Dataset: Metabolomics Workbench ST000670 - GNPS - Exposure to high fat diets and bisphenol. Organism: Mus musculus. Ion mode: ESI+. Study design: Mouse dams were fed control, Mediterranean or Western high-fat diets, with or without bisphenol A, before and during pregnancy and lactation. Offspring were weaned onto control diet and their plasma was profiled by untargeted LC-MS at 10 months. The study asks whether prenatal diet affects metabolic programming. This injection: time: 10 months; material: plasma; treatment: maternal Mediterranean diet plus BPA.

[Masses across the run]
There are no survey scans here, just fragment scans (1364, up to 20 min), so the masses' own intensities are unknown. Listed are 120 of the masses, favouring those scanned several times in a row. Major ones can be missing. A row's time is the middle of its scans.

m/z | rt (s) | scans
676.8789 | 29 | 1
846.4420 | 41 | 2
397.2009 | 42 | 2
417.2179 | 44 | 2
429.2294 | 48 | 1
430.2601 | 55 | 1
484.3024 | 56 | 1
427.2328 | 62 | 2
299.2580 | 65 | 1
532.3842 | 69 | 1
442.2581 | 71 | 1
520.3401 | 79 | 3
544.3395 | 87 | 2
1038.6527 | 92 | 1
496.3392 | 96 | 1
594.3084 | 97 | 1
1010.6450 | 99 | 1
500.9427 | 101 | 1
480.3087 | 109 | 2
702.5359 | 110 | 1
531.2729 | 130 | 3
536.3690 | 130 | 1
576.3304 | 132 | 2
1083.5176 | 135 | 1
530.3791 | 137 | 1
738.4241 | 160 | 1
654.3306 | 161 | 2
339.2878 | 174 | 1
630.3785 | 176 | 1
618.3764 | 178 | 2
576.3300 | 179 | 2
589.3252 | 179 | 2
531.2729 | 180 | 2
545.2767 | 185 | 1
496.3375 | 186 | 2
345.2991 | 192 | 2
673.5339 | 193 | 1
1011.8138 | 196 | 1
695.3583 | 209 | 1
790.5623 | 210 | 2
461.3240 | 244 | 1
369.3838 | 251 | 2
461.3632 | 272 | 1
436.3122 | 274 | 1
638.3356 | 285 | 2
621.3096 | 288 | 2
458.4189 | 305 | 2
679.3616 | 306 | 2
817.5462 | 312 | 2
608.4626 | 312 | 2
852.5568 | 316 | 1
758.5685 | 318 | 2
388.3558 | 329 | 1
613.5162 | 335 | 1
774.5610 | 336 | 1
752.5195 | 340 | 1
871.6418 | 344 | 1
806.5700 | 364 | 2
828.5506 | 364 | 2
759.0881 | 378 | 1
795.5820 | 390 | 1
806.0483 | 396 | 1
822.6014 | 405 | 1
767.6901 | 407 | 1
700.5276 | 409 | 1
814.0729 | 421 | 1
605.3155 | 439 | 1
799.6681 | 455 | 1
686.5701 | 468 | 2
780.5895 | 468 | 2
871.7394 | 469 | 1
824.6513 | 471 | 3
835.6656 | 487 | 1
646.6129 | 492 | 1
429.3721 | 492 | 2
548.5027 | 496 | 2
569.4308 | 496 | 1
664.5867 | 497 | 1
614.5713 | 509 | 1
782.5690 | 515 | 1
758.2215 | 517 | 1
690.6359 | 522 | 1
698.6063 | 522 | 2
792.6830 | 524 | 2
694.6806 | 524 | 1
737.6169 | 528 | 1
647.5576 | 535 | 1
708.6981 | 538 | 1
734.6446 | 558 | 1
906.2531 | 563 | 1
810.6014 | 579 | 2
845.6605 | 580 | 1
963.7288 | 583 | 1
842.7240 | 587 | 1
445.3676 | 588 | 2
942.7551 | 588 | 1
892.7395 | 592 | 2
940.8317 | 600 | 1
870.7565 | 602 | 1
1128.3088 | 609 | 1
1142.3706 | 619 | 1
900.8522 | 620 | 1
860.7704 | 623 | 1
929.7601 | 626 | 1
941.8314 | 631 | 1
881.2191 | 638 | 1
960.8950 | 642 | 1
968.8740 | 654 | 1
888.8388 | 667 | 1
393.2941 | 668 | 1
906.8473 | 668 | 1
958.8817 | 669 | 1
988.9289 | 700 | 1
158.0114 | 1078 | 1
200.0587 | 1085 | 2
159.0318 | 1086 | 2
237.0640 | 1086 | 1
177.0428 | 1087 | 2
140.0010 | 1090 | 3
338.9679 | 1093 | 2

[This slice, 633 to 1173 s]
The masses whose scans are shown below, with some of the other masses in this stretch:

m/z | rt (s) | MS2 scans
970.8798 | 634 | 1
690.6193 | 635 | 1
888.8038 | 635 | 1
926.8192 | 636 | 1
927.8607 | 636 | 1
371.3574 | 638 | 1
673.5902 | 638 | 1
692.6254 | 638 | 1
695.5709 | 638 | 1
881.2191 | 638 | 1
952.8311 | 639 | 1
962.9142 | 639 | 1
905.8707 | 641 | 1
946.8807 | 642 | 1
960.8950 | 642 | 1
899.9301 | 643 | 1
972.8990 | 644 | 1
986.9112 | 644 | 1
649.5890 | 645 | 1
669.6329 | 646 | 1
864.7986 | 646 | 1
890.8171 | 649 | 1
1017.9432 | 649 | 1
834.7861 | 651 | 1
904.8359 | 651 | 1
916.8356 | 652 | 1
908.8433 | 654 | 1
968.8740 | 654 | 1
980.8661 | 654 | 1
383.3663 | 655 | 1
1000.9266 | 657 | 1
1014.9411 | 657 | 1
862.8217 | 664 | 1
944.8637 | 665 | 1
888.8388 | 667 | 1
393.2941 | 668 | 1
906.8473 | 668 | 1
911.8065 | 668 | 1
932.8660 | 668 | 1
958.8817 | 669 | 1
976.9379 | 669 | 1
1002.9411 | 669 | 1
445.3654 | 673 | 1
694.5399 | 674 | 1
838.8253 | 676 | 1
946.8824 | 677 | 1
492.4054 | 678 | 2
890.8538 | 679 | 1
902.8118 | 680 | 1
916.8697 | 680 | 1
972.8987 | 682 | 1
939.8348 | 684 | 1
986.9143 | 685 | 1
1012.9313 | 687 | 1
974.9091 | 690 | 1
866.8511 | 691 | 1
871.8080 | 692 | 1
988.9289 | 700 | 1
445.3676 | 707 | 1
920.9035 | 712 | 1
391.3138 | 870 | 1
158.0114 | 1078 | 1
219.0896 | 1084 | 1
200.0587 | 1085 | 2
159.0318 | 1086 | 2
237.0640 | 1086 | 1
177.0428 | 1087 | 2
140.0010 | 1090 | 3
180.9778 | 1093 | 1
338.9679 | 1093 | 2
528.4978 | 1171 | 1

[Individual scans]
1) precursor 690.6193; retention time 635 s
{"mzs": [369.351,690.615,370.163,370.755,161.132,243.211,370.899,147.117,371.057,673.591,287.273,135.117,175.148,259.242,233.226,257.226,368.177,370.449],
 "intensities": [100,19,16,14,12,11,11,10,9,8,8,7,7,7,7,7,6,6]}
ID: cholesteryl ester; CE 20:4; C47H76O2; [M+NH4]+.
Peaks: m/z 135.117 C10H15+; m/z 147.117 C11H15+; m/z 161.132 C12H17+; m/z 175.148 C13H19+; m/z 233.226 C17H29+; m/z 243.211 C18H27+; m/z 257.226 C19H29+; m/z 259.242 C19H31+; m/z 287.273 C21H35+; m/z 369.351 C27H45+; m/z 673.591 C47H77O2+; m/z 690.615 C47H80NO2+ precursor

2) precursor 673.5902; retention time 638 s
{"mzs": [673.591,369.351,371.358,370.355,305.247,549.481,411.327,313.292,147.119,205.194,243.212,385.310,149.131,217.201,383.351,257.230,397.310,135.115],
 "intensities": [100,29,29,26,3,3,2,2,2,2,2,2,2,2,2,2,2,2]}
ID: Appears at about the same time as scan 1, and the two masses fit one molecule, C47H76O2, as [M+NH4]+ there and [M+H]+ here. Going by this scan only: A weak lead: CE 18:1, C45H78O2, [M+Na]+. (p = 0.51).
Peaks: m/z 243.212 C18H27+; m/z 673.591 C45H78NaO2+ precursor

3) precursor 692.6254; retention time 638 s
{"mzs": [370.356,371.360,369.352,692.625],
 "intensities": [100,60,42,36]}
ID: Ion formula C47H80NO2+; adduct and structure open. The selected precursor is its M+2 isotope peak.

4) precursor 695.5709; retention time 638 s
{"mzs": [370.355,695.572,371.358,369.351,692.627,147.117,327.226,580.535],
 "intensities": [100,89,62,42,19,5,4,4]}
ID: Comes out with scan 1, and the two masses fit one molecule, C47H76O2, as [M+NH4]+ there and [M+Na]+ here. A weak lead: CE 20:4, C47H76O2, [M+Na]+. (p = 0.65).
Peaks: m/z 147.117 C11H15+; m/z 695.572 C47H76NaO2+ precursor

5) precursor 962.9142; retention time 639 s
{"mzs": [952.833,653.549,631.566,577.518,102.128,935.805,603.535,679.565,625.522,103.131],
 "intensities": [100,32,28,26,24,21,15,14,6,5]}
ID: Best ion formula, uncertain: C61H120NO6+. Much of the strong signal is not assigned to this ion.

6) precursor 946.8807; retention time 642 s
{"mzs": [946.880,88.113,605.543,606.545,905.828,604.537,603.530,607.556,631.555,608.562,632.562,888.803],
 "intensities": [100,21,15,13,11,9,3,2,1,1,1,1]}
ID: Best ion formula, uncertain: C60H116NO6+. (p = 0.84).
Peaks: m/z 606.545 C38H72NO4+; m/z 608.562 C38H74NO4+; m/z 632.562 C40H74NO4+; m/z 888.803 C56H106NO6+; m/z 946.880 C60H116NO6+ precursor

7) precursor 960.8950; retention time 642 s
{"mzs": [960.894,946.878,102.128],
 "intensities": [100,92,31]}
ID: Best ion formula, uncertain: C61H118NO6+. (p = 0.80).
Peaks: m/z 946.878 C60H116NO6+; m/z 960.894 C61H118NO6+ precursor

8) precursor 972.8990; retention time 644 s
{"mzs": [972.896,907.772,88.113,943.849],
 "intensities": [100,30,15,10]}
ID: Best ion formula, uncertain: C62H118NO6+. A better scan would help confirm this.

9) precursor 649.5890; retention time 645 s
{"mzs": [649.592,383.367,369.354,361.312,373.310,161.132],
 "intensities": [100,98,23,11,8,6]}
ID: Probably CE 18:2, C45H76O2, as [M+H]+. (p = 0.80).
Peaks: m/z 161.132 C12H17+; m/z 361.312 C24H41O2+; m/z 369.354 C27H45+; m/z 373.310 C25H41O2+; m/z 383.367 C28H47+; m/z 649.592 C45H77O2+ precursor

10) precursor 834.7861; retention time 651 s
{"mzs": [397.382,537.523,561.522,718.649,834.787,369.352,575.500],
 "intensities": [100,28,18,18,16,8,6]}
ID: Best ion formula, uncertain: C53H104NO5+.
Peaks: m/z 369.352 C27H45+; m/z 397.382 C29H49+; m/z 537.523 C35H69O3+; m/z 561.522 C37H69O3+; m/z 834.787 C53H104NO5+ precursor

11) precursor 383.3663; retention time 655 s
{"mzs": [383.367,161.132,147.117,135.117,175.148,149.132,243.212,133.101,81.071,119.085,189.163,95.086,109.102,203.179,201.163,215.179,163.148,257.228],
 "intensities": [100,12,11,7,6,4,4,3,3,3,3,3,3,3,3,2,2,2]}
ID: Ion formula C28H47+; adduct and structure open. (p = 1.00).
Peaks: m/z 81.071 C6H9+; m/z 95.086 C7H11+; m/z 109.102 C8H13+; m/z 119.085 C9H11+; m/z 133.101 C10H13+; m/z 135.117 C10H15+; m/z 147.117 C11H15+; m/z 149.132 C11H17+; m/z 161.132 C12H17+; m/z 163.148 C12H19+; m/z 175.148 C13H19+; m/z 189.163 C14H21+; m/z 201.163 C15H21+; m/z 203.179 C15H23+; m/z 215.179 C16H23+; m/z 243.212 C18H27+; m/z 257.228 C19H29+; m/z 383.367 C28H47+ precursor

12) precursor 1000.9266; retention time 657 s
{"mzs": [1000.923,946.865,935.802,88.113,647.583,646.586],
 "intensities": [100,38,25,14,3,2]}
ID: Best ion formula, uncertain: C64H122NO6+. (p = 0.71)

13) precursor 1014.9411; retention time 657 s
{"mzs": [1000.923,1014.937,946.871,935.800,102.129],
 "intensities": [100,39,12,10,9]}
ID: Best ion formula, uncertain: C65H124NO6+. A better scan would help confirm this. (p = 0.73).
Peaks: m/z 1000.923 C64H122NO6+; m/z 1014.937 C65H124NO6+ precursor

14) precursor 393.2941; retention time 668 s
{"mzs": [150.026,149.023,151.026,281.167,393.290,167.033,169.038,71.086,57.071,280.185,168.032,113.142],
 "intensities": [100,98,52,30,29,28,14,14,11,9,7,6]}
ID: Fragments with one fitting formula: 71.086 C5H11+, 57.071 C4H9+.

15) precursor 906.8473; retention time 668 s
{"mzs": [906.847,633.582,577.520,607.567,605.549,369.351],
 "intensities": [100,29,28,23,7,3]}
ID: [M+NH4]+ of TG 54:1, C57H108O6 (rule-based lipid annotation).
Peaks: m/z 369.351 C27H45+; m/z 577.520 C37H69O4+; m/z 605.549 C39H73O4+; m/z 607.567 C39H75O4+; m/z 633.582 C41H77O4+; m/z 906.847 C57H112NO6+ precursor

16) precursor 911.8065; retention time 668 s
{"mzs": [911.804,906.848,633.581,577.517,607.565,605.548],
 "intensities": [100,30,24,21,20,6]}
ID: Elutes with scan 15, and the two masses fit one molecule, C57H108O6, as [M+NH4]+ there and [M+Na]+ here. So this ion is probably C57H108NaO6+.

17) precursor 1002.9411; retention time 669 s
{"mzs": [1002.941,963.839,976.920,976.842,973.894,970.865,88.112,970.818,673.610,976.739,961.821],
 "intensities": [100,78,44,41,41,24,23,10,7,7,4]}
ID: Best ion formula, uncertain: C64H124NO6+.

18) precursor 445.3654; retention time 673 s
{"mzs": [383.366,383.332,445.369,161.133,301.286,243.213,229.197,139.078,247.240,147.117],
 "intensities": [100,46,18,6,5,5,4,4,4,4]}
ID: Fragments with one fitting formula: 161.133 C12H17+. Formula candidates: C29H49O3+ 0.36.

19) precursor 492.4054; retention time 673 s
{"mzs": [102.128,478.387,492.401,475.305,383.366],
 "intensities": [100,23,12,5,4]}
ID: Best ion formula, uncertain: C30H54NO4+. (p = 0.50).
Peaks: m/z 102.128 C6H16N+; m/z 383.366 C28H47+; m/z 478.387 C29H52NO4+; m/z 492.401 C30H54NO4+ precursor

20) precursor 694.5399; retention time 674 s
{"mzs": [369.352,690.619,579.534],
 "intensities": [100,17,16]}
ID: Likely formula C37H73O8P ([M+NH4]+, ion C37H77NO8P+). (p = 0.78). Likely class: Glycerophospholipids. A better scan would help confirm this.
Peaks: m/z 369.352 C27H45+

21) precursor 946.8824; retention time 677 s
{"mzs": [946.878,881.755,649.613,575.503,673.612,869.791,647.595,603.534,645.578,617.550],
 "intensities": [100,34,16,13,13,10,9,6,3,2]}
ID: triacylglycerol; TG 57:2; C60H112O6; [M+NH4]+.
Peaks: m/z 575.503 C37H67O4+; m/z 603.534 C39H71O4+; m/z 617.550 C40H73O4+; m/z 645.578 C42H77O4+; m/z 647.595 C42H79O4+; m/z 649.613 C42H81O4+; m/z 673.612 C44H81O4+; m/z 869.791 C57H105O5+; m/z 946.878 C60H116NO6+ precursor

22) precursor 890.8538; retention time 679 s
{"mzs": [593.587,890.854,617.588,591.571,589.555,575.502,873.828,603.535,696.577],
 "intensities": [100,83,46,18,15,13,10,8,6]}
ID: Best ion formula, uncertain: C57H112NO5+.
Peaks: m/z 589.555 C39H73O3+; m/z 591.571 C39H75O3+; m/z 593.587 C39H77O3+; m/z 617.588 C41H77O3+; m/z 873.828 C57H109O5+; m/z 890.854 C57H112NO5+ precursor

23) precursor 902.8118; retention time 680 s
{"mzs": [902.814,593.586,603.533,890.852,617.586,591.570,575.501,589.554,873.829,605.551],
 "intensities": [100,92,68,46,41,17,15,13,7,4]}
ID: Level 3: TG 54:3 | C57H104O6 | [M+NH4]+.
Peaks: m/z 575.501 C37H67O4+; m/z 589.554 C39H73O3+; m/z 591.570 C39H75O3+; m/z 593.586 C39H77O3+; m/z 603.533 C39H71O4+; m/z 605.551 C39H73O4+; m/z 617.586 C41H77O3+; m/z 902.814 C57H108NO6+ precursor

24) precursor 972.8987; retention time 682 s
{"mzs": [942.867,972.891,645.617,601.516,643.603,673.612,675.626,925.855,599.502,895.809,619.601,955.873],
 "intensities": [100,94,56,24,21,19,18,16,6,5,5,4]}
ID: Level 3: TG 59:3 | C62H114O6 | [M+NH4]+.
Peaks: m/z 601.516 C39H69O4+; m/z 619.601 C41H79O3+; m/z 643.603 C43H79O3+; m/z 645.617 C43H81O3+; m/z 673.612 C44H81O4+; m/z 675.626 C44H83O4+; m/z 895.809 C59H107O5+; m/z 925.855 C61H113O5+; m/z 955.873 C62H115O6+; m/z 972.891 C62H118NO6+ precursor

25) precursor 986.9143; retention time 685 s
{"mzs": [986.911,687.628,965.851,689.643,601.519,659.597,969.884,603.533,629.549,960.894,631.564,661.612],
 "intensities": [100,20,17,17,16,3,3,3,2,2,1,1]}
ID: Lipid: TG 60:3 (C63H116O6, [M+NH4]+).
Peaks: m/z 601.519 C39H69O4+; m/z 603.533 C39H71O4+; m/z 629.549 C41H73O4+; m/z 631.564 C41H75O4+; m/z 659.597 C43H79O4+; m/z 661.612 C43H81O4+; m/z 687.628 C45H83O4+; m/z 689.643 C45H85O4+; m/z 960.894 C61H118NO6+; m/z 969.884 C63H117O6+; m/z 986.911 C63H120NO6+ precursor

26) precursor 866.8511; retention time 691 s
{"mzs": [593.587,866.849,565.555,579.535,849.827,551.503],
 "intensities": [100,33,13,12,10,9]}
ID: Best ion formula, uncertain: C55H112NO5+.
Peaks: m/z 565.555 C37H73O3+; m/z 593.587 C39H77O3+; m/z 849.827 C55H109O5+; m/z 866.849 C55H112NO5+ precursor

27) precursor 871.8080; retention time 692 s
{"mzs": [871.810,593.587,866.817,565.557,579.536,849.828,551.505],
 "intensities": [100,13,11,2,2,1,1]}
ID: Best ion formula, uncertain: C55H108NaO5+. (p = 0.50).
Peaks: m/z 565.557 C37H73O3+; m/z 593.587 C39H77O3+; m/z 871.810 C55H108NaO5+ precursor

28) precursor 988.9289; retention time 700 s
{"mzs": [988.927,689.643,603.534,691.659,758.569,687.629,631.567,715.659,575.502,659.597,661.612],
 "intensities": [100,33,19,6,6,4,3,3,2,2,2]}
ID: Level 3: TG 60:2 | C63H118O6 | [M+NH4]+.
Peaks: m/z 575.502 C37H67O4+; m/z 603.534 C39H71O4+; m/z 631.567 C41H75O4+; m/z 659.597 C43H79O4+; m/z 661.612 C43H81O4+; m/z 687.629 C45H83O4+; m/z 689.643 C45H85O4+; m/z 691.659 C45H87O4+; m/z 715.659 C47H87O4+; m/z 988.927 C63H122NO6+ precursor

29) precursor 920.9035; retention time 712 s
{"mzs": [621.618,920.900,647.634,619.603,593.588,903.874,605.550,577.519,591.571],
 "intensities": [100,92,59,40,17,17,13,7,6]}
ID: Best ion formula, uncertain: C59H118NO5+.
Peaks: m/z 591.571 C39H75O3+; m/z 593.588 C39H77O3+; m/z 619.603 C41H79O3+; m/z 621.618 C41H81O3+; m/z 647.634 C43H83O3+; m/z 903.874 C59H115O5+; m/z 920.900 C59H118NO5+ precursor

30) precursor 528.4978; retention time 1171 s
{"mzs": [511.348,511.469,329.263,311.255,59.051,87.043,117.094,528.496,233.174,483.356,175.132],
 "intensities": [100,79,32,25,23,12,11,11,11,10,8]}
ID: Mass differences fit NH3 to 511.469. Fragments with one fitting formula: 87.043 C4H7O2+.

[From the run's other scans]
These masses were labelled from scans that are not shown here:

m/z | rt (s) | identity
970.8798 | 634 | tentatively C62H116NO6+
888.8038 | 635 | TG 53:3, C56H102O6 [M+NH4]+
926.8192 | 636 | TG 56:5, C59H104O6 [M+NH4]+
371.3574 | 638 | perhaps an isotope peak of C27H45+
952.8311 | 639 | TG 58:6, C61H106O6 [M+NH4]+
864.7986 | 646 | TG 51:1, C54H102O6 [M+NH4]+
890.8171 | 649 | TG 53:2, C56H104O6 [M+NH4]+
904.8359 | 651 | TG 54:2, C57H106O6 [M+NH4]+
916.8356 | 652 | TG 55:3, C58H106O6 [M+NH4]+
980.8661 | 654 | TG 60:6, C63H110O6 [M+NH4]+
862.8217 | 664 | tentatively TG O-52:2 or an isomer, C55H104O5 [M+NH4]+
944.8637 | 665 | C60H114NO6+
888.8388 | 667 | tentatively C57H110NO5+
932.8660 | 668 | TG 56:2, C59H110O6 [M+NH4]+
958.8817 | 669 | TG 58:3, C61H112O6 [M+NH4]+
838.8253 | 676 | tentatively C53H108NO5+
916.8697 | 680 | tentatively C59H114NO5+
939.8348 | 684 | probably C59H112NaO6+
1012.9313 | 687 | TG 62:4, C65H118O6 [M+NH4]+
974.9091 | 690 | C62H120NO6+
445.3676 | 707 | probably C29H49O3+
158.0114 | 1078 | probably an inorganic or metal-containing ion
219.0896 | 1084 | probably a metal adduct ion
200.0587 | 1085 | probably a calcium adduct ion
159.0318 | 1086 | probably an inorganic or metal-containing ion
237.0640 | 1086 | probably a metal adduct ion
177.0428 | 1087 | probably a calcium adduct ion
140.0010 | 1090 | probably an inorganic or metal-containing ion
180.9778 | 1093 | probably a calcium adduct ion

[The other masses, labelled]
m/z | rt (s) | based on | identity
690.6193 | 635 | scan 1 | CE 20:4, C47H76O2 [M+NH4]+
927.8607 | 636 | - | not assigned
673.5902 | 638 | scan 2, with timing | tentatively CE 18:1, C45H78O2 [M+Na]+, though it may just be [M+H]+ of the molecule that gives 690.6193 (CE 20:4)
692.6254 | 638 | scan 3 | perhaps an isotope peak of C47H80NO2+
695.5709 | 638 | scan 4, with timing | probably [M+Na]+ of the molecule that gives 690.6193 (CE 20:4)
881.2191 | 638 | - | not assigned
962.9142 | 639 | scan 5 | tentatively C61H120NO6+ (the spectrum may be mixed)
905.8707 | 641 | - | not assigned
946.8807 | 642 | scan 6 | tentatively C60H116NO6+
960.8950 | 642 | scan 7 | tentatively C61H118NO6+
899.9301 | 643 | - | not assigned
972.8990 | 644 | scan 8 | tentatively C62H118NO6+
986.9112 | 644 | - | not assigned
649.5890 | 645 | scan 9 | likely CE 18:2, C45H76O2 [M+H]+
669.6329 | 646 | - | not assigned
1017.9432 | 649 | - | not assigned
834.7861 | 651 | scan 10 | tentatively C53H104NO5+
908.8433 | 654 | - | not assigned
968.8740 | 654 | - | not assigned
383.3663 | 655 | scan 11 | C28H47+
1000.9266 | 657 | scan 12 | tentatively C64H122NO6+
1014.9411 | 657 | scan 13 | tentatively C65H124NO6+
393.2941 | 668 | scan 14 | not assigned
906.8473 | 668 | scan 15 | TG 54:1, C57H108O6 [M+NH4]+
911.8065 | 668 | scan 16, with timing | probably [M+Na]+ of the molecule that gives 906.8473 (TG 54:1)
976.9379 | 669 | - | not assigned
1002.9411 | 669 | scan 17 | tentatively C64H124NO6+
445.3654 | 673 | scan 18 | not assigned
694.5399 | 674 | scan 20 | probably C37H73O8P [M+NH4]+
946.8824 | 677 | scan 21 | TG 57:2, C60H112O6 [M+NH4]+
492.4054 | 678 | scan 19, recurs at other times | tentatively C30H54NO4+ (perhaps background, or a peak's tail)
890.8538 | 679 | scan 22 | tentatively C57H112NO5+
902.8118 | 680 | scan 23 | TG 54:3, C57H104O6 [M+NH4]+
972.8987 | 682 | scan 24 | TG 59:3, C62H114O6 [M+NH4]+
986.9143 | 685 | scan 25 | TG 60:3, C63H116O6 [M+NH4]+
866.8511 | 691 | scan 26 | tentatively C55H112NO5+
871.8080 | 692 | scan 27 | tentatively C55H108NaO5+
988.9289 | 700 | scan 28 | TG 60:2, C63H118O6 [M+NH4]+
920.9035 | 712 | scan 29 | tentatively C59H118NO5+
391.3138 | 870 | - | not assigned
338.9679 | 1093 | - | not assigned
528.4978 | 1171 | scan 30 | not assigned

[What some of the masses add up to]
- At 635 s, 2 masses probably come from one molecule, CE 20:4 (C47H76O2): 690.6193 [M+NH4]+ and 695.5709 [M+Na]+.
- At 668 s, 2 masses probably come from one molecule, TG 54:1 (C57H108O6): 906.8473 [M+NH4]+ and 911.8065 [M+Na]+.